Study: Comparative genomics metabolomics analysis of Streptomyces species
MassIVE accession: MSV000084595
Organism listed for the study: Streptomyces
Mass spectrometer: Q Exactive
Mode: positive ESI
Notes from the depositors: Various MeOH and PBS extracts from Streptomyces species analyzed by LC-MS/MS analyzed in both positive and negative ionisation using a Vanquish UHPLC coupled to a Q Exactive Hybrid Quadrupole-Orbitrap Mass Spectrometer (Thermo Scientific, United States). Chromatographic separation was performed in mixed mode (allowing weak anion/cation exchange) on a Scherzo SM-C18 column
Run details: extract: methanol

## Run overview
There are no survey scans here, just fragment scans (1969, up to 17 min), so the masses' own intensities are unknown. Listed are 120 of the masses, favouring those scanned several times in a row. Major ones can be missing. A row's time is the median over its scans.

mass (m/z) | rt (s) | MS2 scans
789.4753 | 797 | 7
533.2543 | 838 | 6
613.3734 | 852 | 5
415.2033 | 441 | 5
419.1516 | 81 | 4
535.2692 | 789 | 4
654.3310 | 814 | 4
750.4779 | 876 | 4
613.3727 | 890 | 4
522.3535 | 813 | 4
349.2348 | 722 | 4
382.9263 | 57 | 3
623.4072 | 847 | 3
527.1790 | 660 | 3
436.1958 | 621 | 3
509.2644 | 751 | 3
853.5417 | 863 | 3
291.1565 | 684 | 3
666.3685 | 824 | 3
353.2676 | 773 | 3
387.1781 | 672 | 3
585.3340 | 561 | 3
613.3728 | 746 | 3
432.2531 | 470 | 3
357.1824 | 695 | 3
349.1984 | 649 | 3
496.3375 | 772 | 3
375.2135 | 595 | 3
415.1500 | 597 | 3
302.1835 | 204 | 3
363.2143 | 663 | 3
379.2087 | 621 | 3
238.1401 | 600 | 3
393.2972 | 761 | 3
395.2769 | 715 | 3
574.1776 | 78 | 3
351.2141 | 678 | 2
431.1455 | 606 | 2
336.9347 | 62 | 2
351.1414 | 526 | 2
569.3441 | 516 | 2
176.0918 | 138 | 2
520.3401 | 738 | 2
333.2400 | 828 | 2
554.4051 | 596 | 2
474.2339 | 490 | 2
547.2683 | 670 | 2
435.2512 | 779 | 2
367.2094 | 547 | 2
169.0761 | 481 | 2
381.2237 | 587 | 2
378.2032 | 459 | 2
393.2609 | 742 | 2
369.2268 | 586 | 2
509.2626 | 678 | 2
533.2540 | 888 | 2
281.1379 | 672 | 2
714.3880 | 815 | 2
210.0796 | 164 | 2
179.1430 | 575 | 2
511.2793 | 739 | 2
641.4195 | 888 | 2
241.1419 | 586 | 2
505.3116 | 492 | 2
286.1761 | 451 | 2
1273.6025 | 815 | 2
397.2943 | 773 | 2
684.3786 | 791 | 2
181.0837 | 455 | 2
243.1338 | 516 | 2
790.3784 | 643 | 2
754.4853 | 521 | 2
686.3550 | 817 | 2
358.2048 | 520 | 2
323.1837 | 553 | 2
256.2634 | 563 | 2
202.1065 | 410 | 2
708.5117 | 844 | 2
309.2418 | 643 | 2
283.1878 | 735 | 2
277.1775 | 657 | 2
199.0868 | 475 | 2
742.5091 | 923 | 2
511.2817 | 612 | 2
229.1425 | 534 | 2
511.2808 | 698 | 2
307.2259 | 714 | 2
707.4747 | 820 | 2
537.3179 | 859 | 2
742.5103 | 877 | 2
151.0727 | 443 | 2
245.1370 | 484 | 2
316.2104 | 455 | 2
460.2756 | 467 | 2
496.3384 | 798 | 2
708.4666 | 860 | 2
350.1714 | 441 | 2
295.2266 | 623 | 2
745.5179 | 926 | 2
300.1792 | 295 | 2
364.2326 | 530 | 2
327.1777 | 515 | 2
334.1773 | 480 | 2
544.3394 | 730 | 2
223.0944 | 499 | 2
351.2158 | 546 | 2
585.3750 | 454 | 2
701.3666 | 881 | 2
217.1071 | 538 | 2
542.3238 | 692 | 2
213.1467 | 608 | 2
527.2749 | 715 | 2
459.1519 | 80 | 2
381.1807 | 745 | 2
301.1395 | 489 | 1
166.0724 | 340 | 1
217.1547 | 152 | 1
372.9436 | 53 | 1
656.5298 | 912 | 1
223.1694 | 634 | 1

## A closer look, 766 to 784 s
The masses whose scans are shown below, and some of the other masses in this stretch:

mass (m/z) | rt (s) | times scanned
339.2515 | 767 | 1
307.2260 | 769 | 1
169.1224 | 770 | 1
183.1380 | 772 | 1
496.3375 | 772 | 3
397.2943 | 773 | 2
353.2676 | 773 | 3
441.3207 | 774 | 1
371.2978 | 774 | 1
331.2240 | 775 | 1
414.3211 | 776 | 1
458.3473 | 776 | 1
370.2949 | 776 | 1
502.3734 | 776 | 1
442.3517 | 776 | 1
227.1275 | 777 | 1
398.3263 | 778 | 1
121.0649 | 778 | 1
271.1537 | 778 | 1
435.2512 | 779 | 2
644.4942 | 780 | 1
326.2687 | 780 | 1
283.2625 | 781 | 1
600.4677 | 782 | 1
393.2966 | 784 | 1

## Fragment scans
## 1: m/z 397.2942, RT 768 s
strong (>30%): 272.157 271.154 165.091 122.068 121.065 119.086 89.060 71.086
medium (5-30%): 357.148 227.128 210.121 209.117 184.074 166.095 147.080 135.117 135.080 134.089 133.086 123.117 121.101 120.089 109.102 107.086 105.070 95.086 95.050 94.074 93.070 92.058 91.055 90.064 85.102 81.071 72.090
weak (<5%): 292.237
Tentatively nonoxynol 4, CCCCCCCCCc1ccc(OCCOCCOCCOCCO)cc1 or a related isomer (C23H40O5, [M+H]+). (p = 0.50).
Peaks: 271.154 = C14H23O5+; 227.128 = C12H19O4+; 209.117 = C12H17O3+; 165.091 = C10H13O2+; 147.080 = C10H11O+; 135.117 = C10H15+; 135.080 = C9H11O+; 123.117 = C9H15+; 121.101 = C9H13+; 121.065 = C8H9O+; 119.086 = C9H11+; 109.102 = C8H13+; 107.086 = C8H11+; 105.070 = C8H9+; 95.086 = C7H11+; 95.050 = C6H7O+; 93.070 = C7H9+; 91.055 = C7H7+; 85.102 = C6H13+; 81.071 = C6H9+; 71.086 = C5H11+
Candidates for C23H40O5 [M+H]+, with the chance of each: nonoxynol 4, CCCCCCCCCc1ccc(OCCOCCOCCOCCO)cc1: 28%; CCCCCCC(C)(C)c1ccc(OCCOCCOCCOCCO)cc1: 9%; other: 63%

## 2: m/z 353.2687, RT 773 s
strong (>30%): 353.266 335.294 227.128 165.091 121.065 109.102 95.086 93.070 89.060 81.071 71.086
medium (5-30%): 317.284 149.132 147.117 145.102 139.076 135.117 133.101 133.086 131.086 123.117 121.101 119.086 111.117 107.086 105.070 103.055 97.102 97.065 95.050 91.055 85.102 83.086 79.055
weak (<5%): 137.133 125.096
Low-mass fragments fit 149.132 C11H17+, 147.117 C11H15+, 145.102 C11H13+, 139.076 C8H11O2+, 135.117 C10H15+, 133.101 C10H13+, 133.086 C6H13O3+, 131.086 C10H11+, 123.117 C9H15+, 121.101 C9H13+, 121.065 C8H9O+, 119.086 C9H11+, 111.117 C8H15+, 109.102 C8H13+, 107.086 C8H11+, 105.070 C8H9+, 103.055 C8H7+, 97.102 C7H13+, 97.065 C6H9O+, 95.086 C7H11+, 95.050 C6H7O+, 93.070 C7H9+, 91.055 C7H7+, 89.060 C4H9O2+, 85.102 C6H13+, 83.086 C6H11+, 81.071 C6H9+. No formula scored well. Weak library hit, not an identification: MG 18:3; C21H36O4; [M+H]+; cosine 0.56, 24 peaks. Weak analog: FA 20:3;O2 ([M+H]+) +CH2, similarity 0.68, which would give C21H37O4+.

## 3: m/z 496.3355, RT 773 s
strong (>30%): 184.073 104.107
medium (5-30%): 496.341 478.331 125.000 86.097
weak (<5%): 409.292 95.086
Low-mass fragments fit 104.107 C5H14NO+, 86.097 C5H12N+. No formula scored well. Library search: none.

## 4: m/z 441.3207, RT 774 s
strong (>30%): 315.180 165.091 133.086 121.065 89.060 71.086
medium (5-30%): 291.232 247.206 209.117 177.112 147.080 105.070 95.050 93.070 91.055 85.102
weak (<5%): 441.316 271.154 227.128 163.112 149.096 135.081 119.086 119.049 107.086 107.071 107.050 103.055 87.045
C25H45O6+; most likely C25H44O6 as [M+H]+. No structure assigned. (p = 0.97). Class: Benzene and substituted derivatives.
Peaks: 315.180 = C16H27O6+; 291.232 = C19H31O2+; 247.206 = C17H27O+; 227.128 = C12H19O4+; 209.117 = C12H17O3+; 165.091 = C10H13O2+; 147.080 = C10H11O+; 121.065 = C8H9O+; 119.086 = C9H11+; 105.070 = C8H9+; 95.050 = C6H7O+; 93.070 = C7H9+; 91.055 = C7H7+; 87.045 = C4H7O2+; 85.102 = C6H13+; 71.086 = C5H11+
Candidates for C25H44O6 [M+H]+, with the chance of each: CCCCCCC(C)(C)c1ccc(OCCOCCOCCOCCOCCO)cc1: 23%; CCCCCCCCCc1ccc(OCCOCCOCCOCCOCCO)cc1: 22%; other: 55%

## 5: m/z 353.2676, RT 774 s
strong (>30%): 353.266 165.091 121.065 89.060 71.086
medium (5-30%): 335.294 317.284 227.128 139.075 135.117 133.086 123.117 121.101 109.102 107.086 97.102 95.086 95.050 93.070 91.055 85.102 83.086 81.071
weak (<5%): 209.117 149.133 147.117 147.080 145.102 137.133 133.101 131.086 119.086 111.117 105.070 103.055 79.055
Low-mass fragments fit 135.117 C10H15+, 133.086 C6H13O3+, 123.117 C9H15+, 121.101 C9H13+, 121.065 C8H9O+, 109.102 C8H13+, 107.086 C8H11+, 97.102 C7H13+, 95.086 C7H11+, 95.050 C6H7O+, 93.070 C7H9+, 91.055 C7H7+, 89.060 C4H9O2+, 85.102 C6H13+, 83.086 C6H11+, 81.071 C6H9+. No formula scored well. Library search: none.

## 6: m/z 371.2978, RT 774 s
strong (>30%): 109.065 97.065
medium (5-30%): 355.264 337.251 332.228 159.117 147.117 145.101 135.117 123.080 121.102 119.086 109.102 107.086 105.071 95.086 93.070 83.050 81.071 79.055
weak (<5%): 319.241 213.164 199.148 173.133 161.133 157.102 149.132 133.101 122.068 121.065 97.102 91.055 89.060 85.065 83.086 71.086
C21H40NO4+; most likely C21H36O4 as [M+NH4]+. No structure assigned. The selected precursor is its M+1 isotope peak. (p = 0.73)

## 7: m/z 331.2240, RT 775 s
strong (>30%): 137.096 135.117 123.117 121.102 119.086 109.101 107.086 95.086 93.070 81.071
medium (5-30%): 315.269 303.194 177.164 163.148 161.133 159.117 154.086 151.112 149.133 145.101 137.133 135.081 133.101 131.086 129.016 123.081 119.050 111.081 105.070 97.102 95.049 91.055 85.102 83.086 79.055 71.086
Tentative composition C19H32NaO3+. Another ion of the same compound would help confirm this. (p = 0.79).
Peaks: 303.194 = C17H28NaO3+ (loss of C2H4); 177.164 = C13H21+; 163.148 = C12H19+; 161.133 = C12H17+; 159.117 = C12H15+; 151.112 = C10H15O+; 149.133 = C11H17+; 145.101 = C11H13+; 137.133 = C10H17+; 137.096 = C9H13O+; 135.117 = C10H15+; 135.081 = C9H11O+; 133.101 = C10H13+; 131.086 = C10H11+; 123.117 = C9H15+; 123.081 = C8H11O+; 121.102 = C9H13+; 119.086 = C9H11+; 119.050 = C8H7O+; 111.081 = C7H11O+; 109.101 = C8H13+; 107.086 = C8H11+; 105.070 = C8H9+; 97.102 = C7H13+; 95.086 = C7H11+; 95.049 = C6H7O+; 93.070 = C7H9+; 91.055 = C7H7+; 85.102 = C6H13+; 83.086 = C6H11+; 81.071 = C6H9+; 79.055 = C6H7+; 71.086 = C5H11+

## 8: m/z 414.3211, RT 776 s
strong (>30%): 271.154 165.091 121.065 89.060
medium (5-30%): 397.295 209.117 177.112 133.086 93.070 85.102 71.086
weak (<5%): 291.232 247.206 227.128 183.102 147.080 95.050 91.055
Appears at about the same time as scan 1, and together they fit one molecule, C23H40O5, as [M+H]+ there and [M+NH4]+ here. So this ion is probably C23H44NO5+.
Peaks: 397.295 = C23H41O5+ (loss of NH3); 271.154 = C14H23O5+; 209.117 = C12H17O3+; 165.091 = C10H13O2+; 147.080 = C10H11O+; 121.065 = C8H9O+; 93.070 = C7H9+; 91.055 = C7H7+; 85.102 = C6H13+; 71.086 = C5H11+

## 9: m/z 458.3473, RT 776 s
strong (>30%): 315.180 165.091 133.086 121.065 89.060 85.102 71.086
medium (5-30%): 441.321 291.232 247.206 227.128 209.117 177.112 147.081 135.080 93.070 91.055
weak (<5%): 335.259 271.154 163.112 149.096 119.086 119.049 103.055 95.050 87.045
Appears at about the same time as scan 4, and the two masses fit one molecule, C25H44O6, as [M+H]+ there and [M+NH4]+ here. So this ion is probably C25H48NO6+.
Peaks: 441.321 = C25H45O6+ (loss of NH3); 315.180 = C16H27O6+; 271.154 = C14H23O5+; 247.206 = C17H27O+; 227.128 = C12H19O4+; 209.117 = C12H17O3+; 165.091 = C10H13O2+; 163.112 = C11H15O+; 147.081 = C10H11O+; 135.080 = C9H11O+; 121.065 = C8H9O+; 95.050 = C6H7O+; 93.070 = C7H9+; 91.055 = C7H7+; 87.045 = C4H7O2+; 85.102 = C6H13+; 71.086 = C5H11+
Candidates for C25H44O6 [M+NH4]+, with the chance of each: CCCCCCC(C)(C)c1ccc(OCCOCCOCCOCCOCCO)cc1: 28%; CCCCCCCCCc1ccc(OCCOCCOCCOCCOCCO)cc1: 14%; other: 58%

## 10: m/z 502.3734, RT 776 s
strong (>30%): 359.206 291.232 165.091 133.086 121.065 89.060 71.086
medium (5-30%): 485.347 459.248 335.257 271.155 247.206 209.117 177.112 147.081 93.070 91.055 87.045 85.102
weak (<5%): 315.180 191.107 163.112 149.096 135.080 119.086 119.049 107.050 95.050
C27H52NO7+; most likely C27H48O7 as [M+NH4]+. No structure assigned. (p = 0.99). Class: Benzene and substituted derivatives.
Peaks: 485.347 = C27H49O7+ (loss of NH3); 359.206 = C18H31O7+; 315.180 = C16H27O6+; 271.155 = C14H23O5+; 247.206 = C17H27O+; 209.117 = C12H17O3+; 165.091 = C10H13O2+; 149.096 = C10H13O+; 147.081 = C10H11O+; 121.065 = C8H9O+; 93.070 = C7H9+; 91.055 = C7H7+; 87.045 = C4H7O2+; 85.102 = C6H13+; 71.086 = C5H11+
Candidates for C27H48O7 [M+NH4]+, with the chance of each: CCCCCCC(C)(C)c1ccc(OCCOCCOCCOCCOCCOCCO)cc1: 21%; CCCCCCCCCc1ccc(OCCOCCOCCOCCOCCOCCO)cc1: 14%; other: 65%

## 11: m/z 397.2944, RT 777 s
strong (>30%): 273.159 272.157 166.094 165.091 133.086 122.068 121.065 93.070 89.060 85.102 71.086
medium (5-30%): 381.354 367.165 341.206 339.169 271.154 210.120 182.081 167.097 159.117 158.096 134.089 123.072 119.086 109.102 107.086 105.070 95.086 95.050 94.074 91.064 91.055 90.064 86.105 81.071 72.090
C23H41O5+; most likely C23H40O5 as [M+H]+. No structure assigned. (p = 0.90).
Peaks: 271.154 = C14H23O5+; 165.091 = C10H13O2+; 159.117 = C12H15+; 121.065 = C8H9O+; 119.086 = C9H11+; 109.102 = C8H13+; 107.086 = C8H11+; 105.070 = C8H9+; 95.086 = C7H11+; 95.050 = C6H7O+; 93.070 = C7H9+; 91.055 = C7H7+; 85.102 = C6H13+; 81.071 = C6H9+; 71.086 = C5H11+
Candidates for C23H40O5 [M+H]+, with the chance of each: nonoxynol 4, CCCCCCCCCc1ccc(OCCOCCOCCOCCO)cc1: 28%; CCCCCCC(C)(C)c1ccc(OCCOCCOCCOCCO)cc1: 9%; other: 63%

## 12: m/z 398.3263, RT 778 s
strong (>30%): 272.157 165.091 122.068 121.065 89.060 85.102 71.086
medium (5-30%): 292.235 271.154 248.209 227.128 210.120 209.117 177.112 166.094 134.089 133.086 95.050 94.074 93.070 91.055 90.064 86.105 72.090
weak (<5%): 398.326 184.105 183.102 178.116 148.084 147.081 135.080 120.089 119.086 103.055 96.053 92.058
C23H44NO4+; most likely C23H40O4 as [M+NH4]+. No structure assigned. (p = 0.87). Class: Phenol ethers.
Peaks: 398.326 = C23H44NO4+ (precursor); 227.128 = C12H19O4+; 209.117 = C12H17O3+; 165.091 = C10H13O2+; 147.081 = C10H11O+; 121.065 = C8H9O+; 119.086 = C9H11+; 95.050 = C6H7O+; 93.070 = C7H9+; 91.055 = C7H7+; 85.102 = C6H13+; 71.086 = C5H11+

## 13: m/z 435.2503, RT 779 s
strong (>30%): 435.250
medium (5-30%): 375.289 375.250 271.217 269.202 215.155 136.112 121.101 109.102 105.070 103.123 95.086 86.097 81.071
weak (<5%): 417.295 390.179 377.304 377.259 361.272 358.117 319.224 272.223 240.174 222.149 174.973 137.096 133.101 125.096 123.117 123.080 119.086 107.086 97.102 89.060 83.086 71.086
Low-mass fragments fit 137.096 C9H13O+, 136.112 C9H14N+, 133.101 C10H13+, 125.096 C8H13O+, 123.117 C9H15+, 123.080 C8H11O+, 121.101 C9H13+, 119.086 C9H11+, 109.102 C8H13+, 107.086 C8H11+, 105.070 C8H9+, 103.123 C5H15N2+, 97.102 C7H13+, 95.086 C7H11+, 89.060 C4H9O2+, 86.097 C5H12N+, 83.086 C6H11+. No formula scored well. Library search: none.

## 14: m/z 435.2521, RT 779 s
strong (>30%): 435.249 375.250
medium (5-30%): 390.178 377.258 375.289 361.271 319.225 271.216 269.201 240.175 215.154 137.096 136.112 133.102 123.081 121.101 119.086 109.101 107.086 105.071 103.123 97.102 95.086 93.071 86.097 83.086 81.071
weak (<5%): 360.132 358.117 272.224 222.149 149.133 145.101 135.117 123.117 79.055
Low-mass fragments fit 149.133 C11H17+, 145.101 C11H13+, 137.096 C9H13O+, 136.112 C9H14N+, 135.117 C10H15+, 133.102 C10H13+, 123.117 C9H15+, 123.081 C8H11O+, 121.101 C9H13+, 119.086 C9H11+, 109.101 C8H13+, 107.086 C8H11+, 105.071 C8H9+, 103.123 C5H15N2+, 97.102 C7H13+, 95.086 C7H11+, 93.071 C7H9+, 86.097 C5H12N+, 83.086 C6H11+, 81.071 C6H9+. Candidate ion formulas, none certain: C20H39N2O6S+ 0.19. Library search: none.

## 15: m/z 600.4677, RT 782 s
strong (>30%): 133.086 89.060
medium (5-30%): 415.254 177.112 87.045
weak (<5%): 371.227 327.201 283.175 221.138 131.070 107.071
[M+NH4]+ of C30H62O10; probably Polidocanol, CCCCCCCCCCCCOCCOCCOCCOCCOCCOCCOCCOCCOCCO or a near isomer. (p = 0.86). Class: Organooxygen compounds.
Peaks: 415.254 = C18H39O10+; 177.112 = C8H17O4+; 133.086 = C6H13O3+; 89.060 = C4H9O2+; 87.045 = C4H7O2+

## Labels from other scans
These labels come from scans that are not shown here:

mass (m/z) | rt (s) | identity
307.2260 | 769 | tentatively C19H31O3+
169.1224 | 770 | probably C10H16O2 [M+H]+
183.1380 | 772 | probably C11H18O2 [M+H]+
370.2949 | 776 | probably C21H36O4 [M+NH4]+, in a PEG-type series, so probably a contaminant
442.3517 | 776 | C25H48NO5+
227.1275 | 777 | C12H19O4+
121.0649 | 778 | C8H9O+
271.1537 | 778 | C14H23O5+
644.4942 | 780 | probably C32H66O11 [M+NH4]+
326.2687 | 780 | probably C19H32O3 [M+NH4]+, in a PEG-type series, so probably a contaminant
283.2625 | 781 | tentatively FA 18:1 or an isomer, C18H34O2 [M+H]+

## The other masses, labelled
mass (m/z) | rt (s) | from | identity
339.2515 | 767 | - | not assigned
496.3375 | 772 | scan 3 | not assigned
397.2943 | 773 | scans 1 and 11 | tentatively nonoxynol 4 or an isomer, C23H40O5 [M+H]+, usually a lab contaminant
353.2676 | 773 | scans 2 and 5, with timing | probably [M+H]+ of the molecule that gives 370.2949 (C21H36O4), in a PEG-type series, so probably a contaminant
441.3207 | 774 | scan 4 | probably C25H44O6 [M+H]+
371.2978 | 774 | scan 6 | perhaps an isotope peak of C21H40NO4+
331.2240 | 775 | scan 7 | tentatively C19H32NaO3+
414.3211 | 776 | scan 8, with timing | probably [M+NH4]+ of the molecule that gives 397.2943 (tentatively nonoxynol 4 or an isomer), usually a lab contaminant
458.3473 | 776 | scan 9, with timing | probably [M+NH4]+ of the molecule that gives 441.3207 (C25H44O6)
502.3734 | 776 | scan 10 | probably C27H48O7 [M+NH4]+, in a PEG-type series, so probably a contaminant
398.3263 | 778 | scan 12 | probably C23H40O4 [M+NH4]+
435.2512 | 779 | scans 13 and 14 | not assigned
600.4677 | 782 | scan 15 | likely Polidocanol or an isomer, C30H62O10 [M+NH4]+, usually a lab contaminant
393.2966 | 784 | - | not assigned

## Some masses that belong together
- At 773 s, 2 masses probably come from one molecule, tentatively nonoxynol 4 or an isomer (C23H40O5), usually a lab contaminant: 397.2943 [M+H]+ and 414.3211 [M+NH4]+.
- At 774 s, 2 masses probably come from one molecule, C25H44O6: 441.3207 [M+H]+ and 458.3473 [M+NH4]+.
- At 776 s, 2 masses probably come from one molecule, C21H36O4, in a PEG-type series, so probably a contaminant: 370.2949 [M+NH4]+ and 353.2676 [M+H]+.